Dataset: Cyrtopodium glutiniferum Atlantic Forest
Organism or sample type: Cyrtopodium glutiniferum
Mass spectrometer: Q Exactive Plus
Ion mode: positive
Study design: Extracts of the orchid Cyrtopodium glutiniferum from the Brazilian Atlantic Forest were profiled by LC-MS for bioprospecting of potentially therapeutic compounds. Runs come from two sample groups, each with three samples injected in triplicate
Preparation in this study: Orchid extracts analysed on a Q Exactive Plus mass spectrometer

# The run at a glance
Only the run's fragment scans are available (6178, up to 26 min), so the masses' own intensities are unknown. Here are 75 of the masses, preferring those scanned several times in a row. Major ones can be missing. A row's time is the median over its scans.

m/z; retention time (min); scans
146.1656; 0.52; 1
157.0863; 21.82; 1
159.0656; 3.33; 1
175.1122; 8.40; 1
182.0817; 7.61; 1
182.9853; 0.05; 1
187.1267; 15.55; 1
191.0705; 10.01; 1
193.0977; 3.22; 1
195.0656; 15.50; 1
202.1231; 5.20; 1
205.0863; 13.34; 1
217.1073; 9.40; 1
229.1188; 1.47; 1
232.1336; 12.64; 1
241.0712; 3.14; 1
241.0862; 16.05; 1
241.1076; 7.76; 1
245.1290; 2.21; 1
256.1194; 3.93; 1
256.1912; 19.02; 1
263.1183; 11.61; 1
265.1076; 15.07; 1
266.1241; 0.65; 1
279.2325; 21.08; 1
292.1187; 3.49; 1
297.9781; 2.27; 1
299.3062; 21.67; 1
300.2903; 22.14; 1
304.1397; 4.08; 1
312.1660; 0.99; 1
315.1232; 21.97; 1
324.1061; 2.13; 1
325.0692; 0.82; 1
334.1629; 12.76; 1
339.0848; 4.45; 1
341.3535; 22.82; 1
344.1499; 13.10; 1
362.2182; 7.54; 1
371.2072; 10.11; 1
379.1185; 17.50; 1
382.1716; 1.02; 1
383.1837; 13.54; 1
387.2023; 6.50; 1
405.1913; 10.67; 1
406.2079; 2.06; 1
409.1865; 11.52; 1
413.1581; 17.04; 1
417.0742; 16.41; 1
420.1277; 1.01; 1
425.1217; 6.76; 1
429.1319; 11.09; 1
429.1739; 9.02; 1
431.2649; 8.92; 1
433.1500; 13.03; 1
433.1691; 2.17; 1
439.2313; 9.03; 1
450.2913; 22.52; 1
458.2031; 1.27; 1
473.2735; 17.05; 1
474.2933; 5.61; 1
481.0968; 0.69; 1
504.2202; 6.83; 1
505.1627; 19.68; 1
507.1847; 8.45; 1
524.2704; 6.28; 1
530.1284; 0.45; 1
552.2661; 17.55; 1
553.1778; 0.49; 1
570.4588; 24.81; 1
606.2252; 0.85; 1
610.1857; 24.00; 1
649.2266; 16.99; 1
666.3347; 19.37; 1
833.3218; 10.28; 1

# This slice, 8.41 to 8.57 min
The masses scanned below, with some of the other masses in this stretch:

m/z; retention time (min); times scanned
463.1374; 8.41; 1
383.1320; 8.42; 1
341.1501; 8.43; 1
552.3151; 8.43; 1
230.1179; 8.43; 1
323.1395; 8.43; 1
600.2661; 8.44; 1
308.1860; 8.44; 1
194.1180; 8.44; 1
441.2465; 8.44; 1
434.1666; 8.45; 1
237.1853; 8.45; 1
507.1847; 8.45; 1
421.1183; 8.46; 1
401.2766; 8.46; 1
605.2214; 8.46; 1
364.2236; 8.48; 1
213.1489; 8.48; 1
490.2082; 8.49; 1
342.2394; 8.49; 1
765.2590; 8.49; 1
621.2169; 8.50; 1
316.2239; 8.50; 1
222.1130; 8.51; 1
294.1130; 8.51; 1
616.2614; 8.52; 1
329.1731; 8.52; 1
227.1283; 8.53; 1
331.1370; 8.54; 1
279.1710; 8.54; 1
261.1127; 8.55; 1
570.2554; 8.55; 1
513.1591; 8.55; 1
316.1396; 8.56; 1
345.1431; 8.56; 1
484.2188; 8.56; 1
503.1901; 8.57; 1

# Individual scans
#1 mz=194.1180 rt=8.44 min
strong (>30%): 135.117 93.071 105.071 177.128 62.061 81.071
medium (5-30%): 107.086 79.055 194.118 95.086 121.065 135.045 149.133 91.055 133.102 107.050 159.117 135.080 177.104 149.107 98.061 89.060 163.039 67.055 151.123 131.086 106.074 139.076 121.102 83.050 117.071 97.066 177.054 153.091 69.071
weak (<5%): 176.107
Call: Ion C11H16NO2+, likely [M+H]+ of C11H15NO2; structure open.
Peak assignments:
62.061 = C2H8NO+
67.055 = C5H7+
69.071 = C5H9+
79.055 = C6H7+
81.071 = C6H9+
83.050 = C5H7O+
91.055 = C7H7+
93.071 = C7H9+
95.086 = C7H11+ loss of C4H5NO2
97.066 = C6H9O+ loss of C5H7NO
98.061 = C5H8NO+ loss of C6H8O
105.071 = C8H9+ loss of C3H7NO2
107.050 = C7H7O+ loss of C4H9NO
107.086 = C8H11+ loss of C3H5NO2
117.071 = C9H9+ loss of C2H7NO2
121.065 = C8H9O+ loss of C3H7NO
121.102 = C9H13+ loss of C2H3NO2
131.086 = C10H11+ loss of CH5NO2
133.102 = C10H13+ loss of CH3NO2
135.045 = C8H7O2+ loss of C3H9N
135.080 = C9H11O+ loss of C2H5NO
135.117 = C10H15+ loss of CHNO2
139.076 = C8H11O2+ loss of C3H5N
153.091 = C9H13O2+ loss of C2H3N
194.118 = C11H16NO2+ precursor

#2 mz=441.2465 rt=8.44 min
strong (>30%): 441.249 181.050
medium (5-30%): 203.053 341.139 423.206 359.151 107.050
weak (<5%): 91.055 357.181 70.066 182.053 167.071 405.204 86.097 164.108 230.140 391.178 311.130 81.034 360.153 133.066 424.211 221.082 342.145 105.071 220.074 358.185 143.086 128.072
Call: Small ions: 164.108 C10H14NO+, 107.050 C7H7O+, 91.055 C7H7+, 86.097 C5H12N+, 81.034 C5H5O+, 70.066 C4H8N+. No formula scored well. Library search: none.

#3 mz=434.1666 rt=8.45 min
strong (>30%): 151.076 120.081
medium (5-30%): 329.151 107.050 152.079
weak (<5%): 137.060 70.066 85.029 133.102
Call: Small ions: 120.081 C8H10N+, 107.050 C7H7O+. No formula scored well. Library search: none.

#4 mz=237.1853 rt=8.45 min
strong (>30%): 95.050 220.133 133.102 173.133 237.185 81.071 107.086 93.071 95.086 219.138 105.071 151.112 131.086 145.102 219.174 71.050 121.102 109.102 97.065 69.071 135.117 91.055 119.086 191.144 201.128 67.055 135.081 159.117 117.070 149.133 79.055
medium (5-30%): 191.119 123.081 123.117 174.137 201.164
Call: Mass differences fit H2O to 219.174, 2 H2O to 201.164, C2H6O to 191.144. Small ions: 151.112 C10H15O+, 149.133 C11H17+, 135.117 C10H15+, 135.081 C9H11O+, 133.102 C10H13+, 123.117 C9H15+, 123.081 C8H11O+, 121.102 C9H13+, 119.086 C9H11+, 109.102 C8H13+, 107.086 C8H11+, 105.071 C8H9+, 97.065 C6H9O+, 95.086 C7H11+, 95.050 C6H7O+, 93.071 C7H9+, 91.055 C7H7+, 81.071 C6H9+, 79.055 C6H7+, 71.050 C4H7O+, 69.071 C5H9+, 67.055 C5H7+. No formula scored well. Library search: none.

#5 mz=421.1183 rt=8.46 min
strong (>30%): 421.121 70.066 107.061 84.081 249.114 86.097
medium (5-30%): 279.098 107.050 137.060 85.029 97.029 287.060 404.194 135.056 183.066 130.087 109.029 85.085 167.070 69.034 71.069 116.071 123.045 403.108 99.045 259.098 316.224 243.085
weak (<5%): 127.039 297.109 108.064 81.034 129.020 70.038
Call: Small ions: 130.087 C6H12NO2+, 127.039 C6H7O3+, 123.045 C7H7O2+, 116.071 C5H10NO2+, 109.029 C6H5O2+, 107.061 C6H7N2+, 107.050 C7H7O+, 99.045 C5H7O2+, 97.029 C5H5O2+, 86.097 C5H12N+, 85.029 C4H5O2+, 84.081 C5H10N+, 81.034 C5H5O+, 69.034 C4H5O+. No formula scored well. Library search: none.

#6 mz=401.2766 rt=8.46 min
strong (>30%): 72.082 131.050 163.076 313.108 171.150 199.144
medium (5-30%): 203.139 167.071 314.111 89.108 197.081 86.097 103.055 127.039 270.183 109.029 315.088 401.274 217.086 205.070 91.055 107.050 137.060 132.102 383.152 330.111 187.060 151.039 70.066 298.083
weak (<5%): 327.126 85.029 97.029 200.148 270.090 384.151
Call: Ion formula probably C19H37N4O5+. This spectrum alone may not be enough to confirm it.
Peak assignments:
70.066 = C4H8N+
72.082 = C4H10N+
85.029 = C4H5O2+
86.097 = C5H12N+
89.108 = C4H13N2+
91.055 = C7H7+
97.029 = C5H5O2+
103.055 = C8H7+
107.050 = C7H7O+
109.029 = C6H5O2+
127.039 = C6H7O3+
131.050 = C9H7O+
132.102 = C6H14NO2+
137.060 = C8H9O2+
151.039 = C8H7O3+
163.076 = C10H11O2+
167.071 = C9H11O3+
171.150 = C9H19N2O+
187.060 = C8H11O5+
197.081 = C10H13O4+
199.144 = C10H19N2O2+
270.183 = C13H24N3O3+
401.274 = C19H37N4O5+ precursor

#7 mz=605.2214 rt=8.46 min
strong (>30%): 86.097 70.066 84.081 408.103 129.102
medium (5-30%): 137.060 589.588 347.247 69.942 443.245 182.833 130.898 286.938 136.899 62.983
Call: Small ions: 86.097 C5H12N+, 84.081 C5H10N+, 70.066 C4H8N+. No formula scored well. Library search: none.

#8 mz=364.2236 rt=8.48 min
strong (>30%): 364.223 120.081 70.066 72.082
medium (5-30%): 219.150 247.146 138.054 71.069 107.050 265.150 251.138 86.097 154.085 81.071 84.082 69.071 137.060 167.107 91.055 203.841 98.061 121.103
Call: Formula candidates: C19H30N3O4+ 0.54. If right, neutral C19H29N3O4, [M+H]+. Assuming C19H30N3O4+: assigned product ions: 247.146 C14H19N2O2+, 219.150 C13H19N2O+, 137.060 C8H9O2+, 121.103 C9H13+, 120.081 C8H10N+, 107.050 C7H7O+, 98.061 C5H8NO+, 91.055 C7H7+, 86.097 C5H12N+, 84.082 C5H10N+, 81.071 C6H9+, 72.082 C4H10N+, 70.066 C4H8N+, 69.071 C5H9+. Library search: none.

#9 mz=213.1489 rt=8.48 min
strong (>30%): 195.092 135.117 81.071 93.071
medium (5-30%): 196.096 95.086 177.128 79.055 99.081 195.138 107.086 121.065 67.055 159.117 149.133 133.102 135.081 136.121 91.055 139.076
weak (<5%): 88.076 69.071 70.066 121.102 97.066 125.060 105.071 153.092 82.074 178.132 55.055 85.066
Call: Ion C12H21O3+, likely [M+H]+ of C12H20O3; structure open.
Peak assignments:
67.055 = C5H7+
69.071 = C5H9+
79.055 = C6H7+
81.071 = C6H9+
91.055 = C7H7+
93.071 = C7H9+
95.086 = C7H11+
97.066 = C6H9O+
99.081 = C6H11O+
107.086 = C8H11+
121.102 = C9H13+ loss of C3H8O3
133.102 = C10H13+
135.081 = C9H11O+
135.117 = C10H15+ loss of C2H6O3
139.076 = C8H11O2+ loss of C4H10O
149.133 = C11H17+ loss of CH2O2 + H2O
159.117 = C12H15+ loss of 3 H2O
177.128 = C12H17O+ loss of 2 H2O
195.138 = C12H19O2+ loss of H2O

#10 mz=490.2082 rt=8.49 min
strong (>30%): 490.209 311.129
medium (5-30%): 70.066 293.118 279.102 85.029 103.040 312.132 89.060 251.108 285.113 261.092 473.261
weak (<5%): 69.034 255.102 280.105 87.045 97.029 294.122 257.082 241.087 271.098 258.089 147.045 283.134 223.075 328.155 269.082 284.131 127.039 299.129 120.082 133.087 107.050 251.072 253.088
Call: Ion formula probably C25H32NO9+.
Peak assignments:
69.034 = C4H5O+
70.066 = C4H8N+
85.029 = C4H5O2+
87.045 = C4H7O2+
89.060 = C4H9O2+
97.029 = C5H5O2+
103.040 = C4H7O3+
107.050 = C7H7O+
120.082 = C8H10N+
127.039 = C6H7O3+
133.087 = C6H13O3+
147.045 = C9H7O2+
241.087 = C15H13O3+
251.072 = C16H11O3+
251.108 = C17H15O2+
253.088 = C16H13O3+
257.082 = C15H13O4+
261.092 = C18H13O2+
269.082 = C16H13O4+
271.098 = C16H15O4+
279.102 = C18H15O3+
283.134 = C18H19O3+
285.113 = C17H17O4+
293.118 = C19H17O3+
299.129 = C18H19O4+
311.129 = C19H19O4+
328.155 = C19H22NO4+
490.209 = C25H32NO9+ precursor

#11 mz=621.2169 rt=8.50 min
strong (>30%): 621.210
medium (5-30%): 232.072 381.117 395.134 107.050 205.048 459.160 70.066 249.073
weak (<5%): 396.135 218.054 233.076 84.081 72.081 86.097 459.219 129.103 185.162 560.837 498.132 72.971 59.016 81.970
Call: Small ions: 129.103 C6H13N2O+, 107.050 C7H7O+, 86.097 C5H12N+, 84.081 C5H10N+, 72.081 C4H10N+, 70.066 C4H8N+. No formula scored well. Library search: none.

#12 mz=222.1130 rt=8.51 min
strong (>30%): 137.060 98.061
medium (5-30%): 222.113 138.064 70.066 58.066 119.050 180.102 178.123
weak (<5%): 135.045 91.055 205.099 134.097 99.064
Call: Ion C12H16NO3+, likely [M+H]+ of C12H15NO3; structure open.
Peak assignments:
58.066 = C3H8N+
70.066 = C4H8N+
91.055 = C7H7+
98.061 = C5H8NO+
119.050 = C8H7O+
135.045 = C8H7O2+ loss of C4H9NO
137.060 = C8H9O2+ loss of C4H7NO
178.123 = C11H16NO+ loss of CO2
180.102 = C10H14NO2+ loss of C2H2O
222.113 = C12H16NO3+ precursor

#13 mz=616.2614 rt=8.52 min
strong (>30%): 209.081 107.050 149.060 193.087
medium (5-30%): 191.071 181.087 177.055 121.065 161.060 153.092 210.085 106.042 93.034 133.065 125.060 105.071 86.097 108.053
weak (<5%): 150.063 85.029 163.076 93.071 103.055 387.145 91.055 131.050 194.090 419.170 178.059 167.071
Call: [M+NH4]+ of C28H38O14; a weak lead is COc1cc(C=CCO)cc(OC)c1OC(CO)C(O)c1cc(OC)c(OC2OC(CO)C(O)C(O)C2O)c(OC)c1 or something close to it.
Peak assignments:
85.029 = C4H5O2+
93.034 = C6H5O+
105.071 = C8H9+
106.042 = C7H6O+•
107.050 = C7H7O+
121.065 = C8H9O+
125.060 = C7H9O2+
133.065 = C9H9O+
149.060 = C9H9O2+
153.092 = C9H13O2+
161.060 = C10H9O2+
163.076 = C10H11O2+
177.055 = C10H9O3+
181.087 = C10H13O3+
191.071 = C11H11O3+
193.087 = C11H13O3+
209.081 = C11H13O4+

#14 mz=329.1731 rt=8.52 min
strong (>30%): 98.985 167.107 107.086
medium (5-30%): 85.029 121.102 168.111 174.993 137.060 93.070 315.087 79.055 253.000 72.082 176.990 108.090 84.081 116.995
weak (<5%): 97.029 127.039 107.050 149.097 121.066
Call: Small ions: 121.102 C9H13+, 107.086 C8H11+, 93.070 C7H9+, 85.029 C4H5O2+, 84.081 C5H10N+, 79.055 C6H7+, 72.082 C4H10N+. Formula candidates: C13H30O7P+ 0.34; C18H26NaO4+ 0.10. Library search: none.

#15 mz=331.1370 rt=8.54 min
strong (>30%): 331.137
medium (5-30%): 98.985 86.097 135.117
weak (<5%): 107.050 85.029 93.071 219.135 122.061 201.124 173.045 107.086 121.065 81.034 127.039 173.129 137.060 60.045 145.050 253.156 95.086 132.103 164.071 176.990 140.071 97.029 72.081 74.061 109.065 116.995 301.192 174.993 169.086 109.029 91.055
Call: Small ions: 173.129 C8H17N2O2+, 145.050 C6H9O4+, 132.103 C6H14NO2+, 127.039 C6H7O3+, 122.061 C7H8NO+, 121.065 C8H9O+, 107.086 C8H11+, 107.050 C7H7O+, 95.086 C7H11+, 93.071 C7H9+, 86.097 C5H12N+, 85.029 C4H5O2+, 81.034 C5H5O+. No formula scored well. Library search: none.

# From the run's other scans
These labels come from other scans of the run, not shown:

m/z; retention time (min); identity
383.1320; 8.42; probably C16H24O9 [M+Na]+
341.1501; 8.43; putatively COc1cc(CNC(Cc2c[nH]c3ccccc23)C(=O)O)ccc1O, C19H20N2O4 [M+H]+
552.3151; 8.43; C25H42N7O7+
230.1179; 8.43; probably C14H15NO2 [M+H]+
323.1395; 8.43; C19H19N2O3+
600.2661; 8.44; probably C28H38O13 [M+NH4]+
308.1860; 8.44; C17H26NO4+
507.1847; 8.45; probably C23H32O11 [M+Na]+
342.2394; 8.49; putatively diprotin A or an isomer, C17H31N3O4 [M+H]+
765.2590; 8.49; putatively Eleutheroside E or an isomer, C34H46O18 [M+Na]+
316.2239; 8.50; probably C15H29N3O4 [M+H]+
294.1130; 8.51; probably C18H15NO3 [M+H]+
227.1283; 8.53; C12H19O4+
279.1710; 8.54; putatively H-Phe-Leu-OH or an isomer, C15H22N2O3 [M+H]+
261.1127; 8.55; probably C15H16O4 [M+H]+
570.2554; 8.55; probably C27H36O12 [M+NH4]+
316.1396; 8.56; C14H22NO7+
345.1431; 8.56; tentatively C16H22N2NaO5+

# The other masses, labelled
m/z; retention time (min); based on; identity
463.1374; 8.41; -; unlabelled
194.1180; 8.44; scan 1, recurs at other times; probably C11H15NO2 [M+H]+ (perhaps background, or a peak's tail)
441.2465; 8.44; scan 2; unlabelled
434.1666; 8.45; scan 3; unlabelled
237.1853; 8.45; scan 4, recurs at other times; unlabelled (perhaps background, or a peak's tail)
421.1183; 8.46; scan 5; unlabelled
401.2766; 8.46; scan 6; tentatively C19H37N4O5+
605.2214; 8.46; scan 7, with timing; probably [M+Na]+ of the molecule that gives 600.2661 (C28H38O13)
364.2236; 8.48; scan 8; unlabelled
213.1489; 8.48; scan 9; probably C12H20O3 [M+H]+
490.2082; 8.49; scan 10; tentatively C25H32NO9+
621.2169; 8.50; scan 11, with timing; probably [M+Na]+ of the molecule that gives 616.2614 (C28H38O14)
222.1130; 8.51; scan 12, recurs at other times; probably C12H15NO3 [M+H]+ (perhaps background, or a peak's tail)
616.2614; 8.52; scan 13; tentatively COc1cc(C=CCO)cc(OC)c1OC(CO)C(O)c1cc(OC)c(OC2OC(CO)C(O)C(O)C2O)c(OC)c1 or an isomer, C28H38O14 [M+NH4]+
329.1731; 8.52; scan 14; unlabelled
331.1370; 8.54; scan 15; unlabelled
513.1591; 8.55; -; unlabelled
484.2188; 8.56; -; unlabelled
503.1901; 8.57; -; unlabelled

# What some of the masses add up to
- At 8.44 min, 2 masses probably come from one molecule, C28H38O13: 600.2661 [M+NH4]+ and 605.2214 [M+Na]+.
- At 8.52 min, 2 masses probably come from one molecule, tentatively COc1cc(C=CCO)cc(OC)c1OC(CO)C(O)c1cc(OC)c(OC2OC(CO)C(O)C(O)C2O)c(OC)c1 or an isomer (C28H38O14): 616.2614 [M+NH4]+ and 621.2169 [M+Na]+.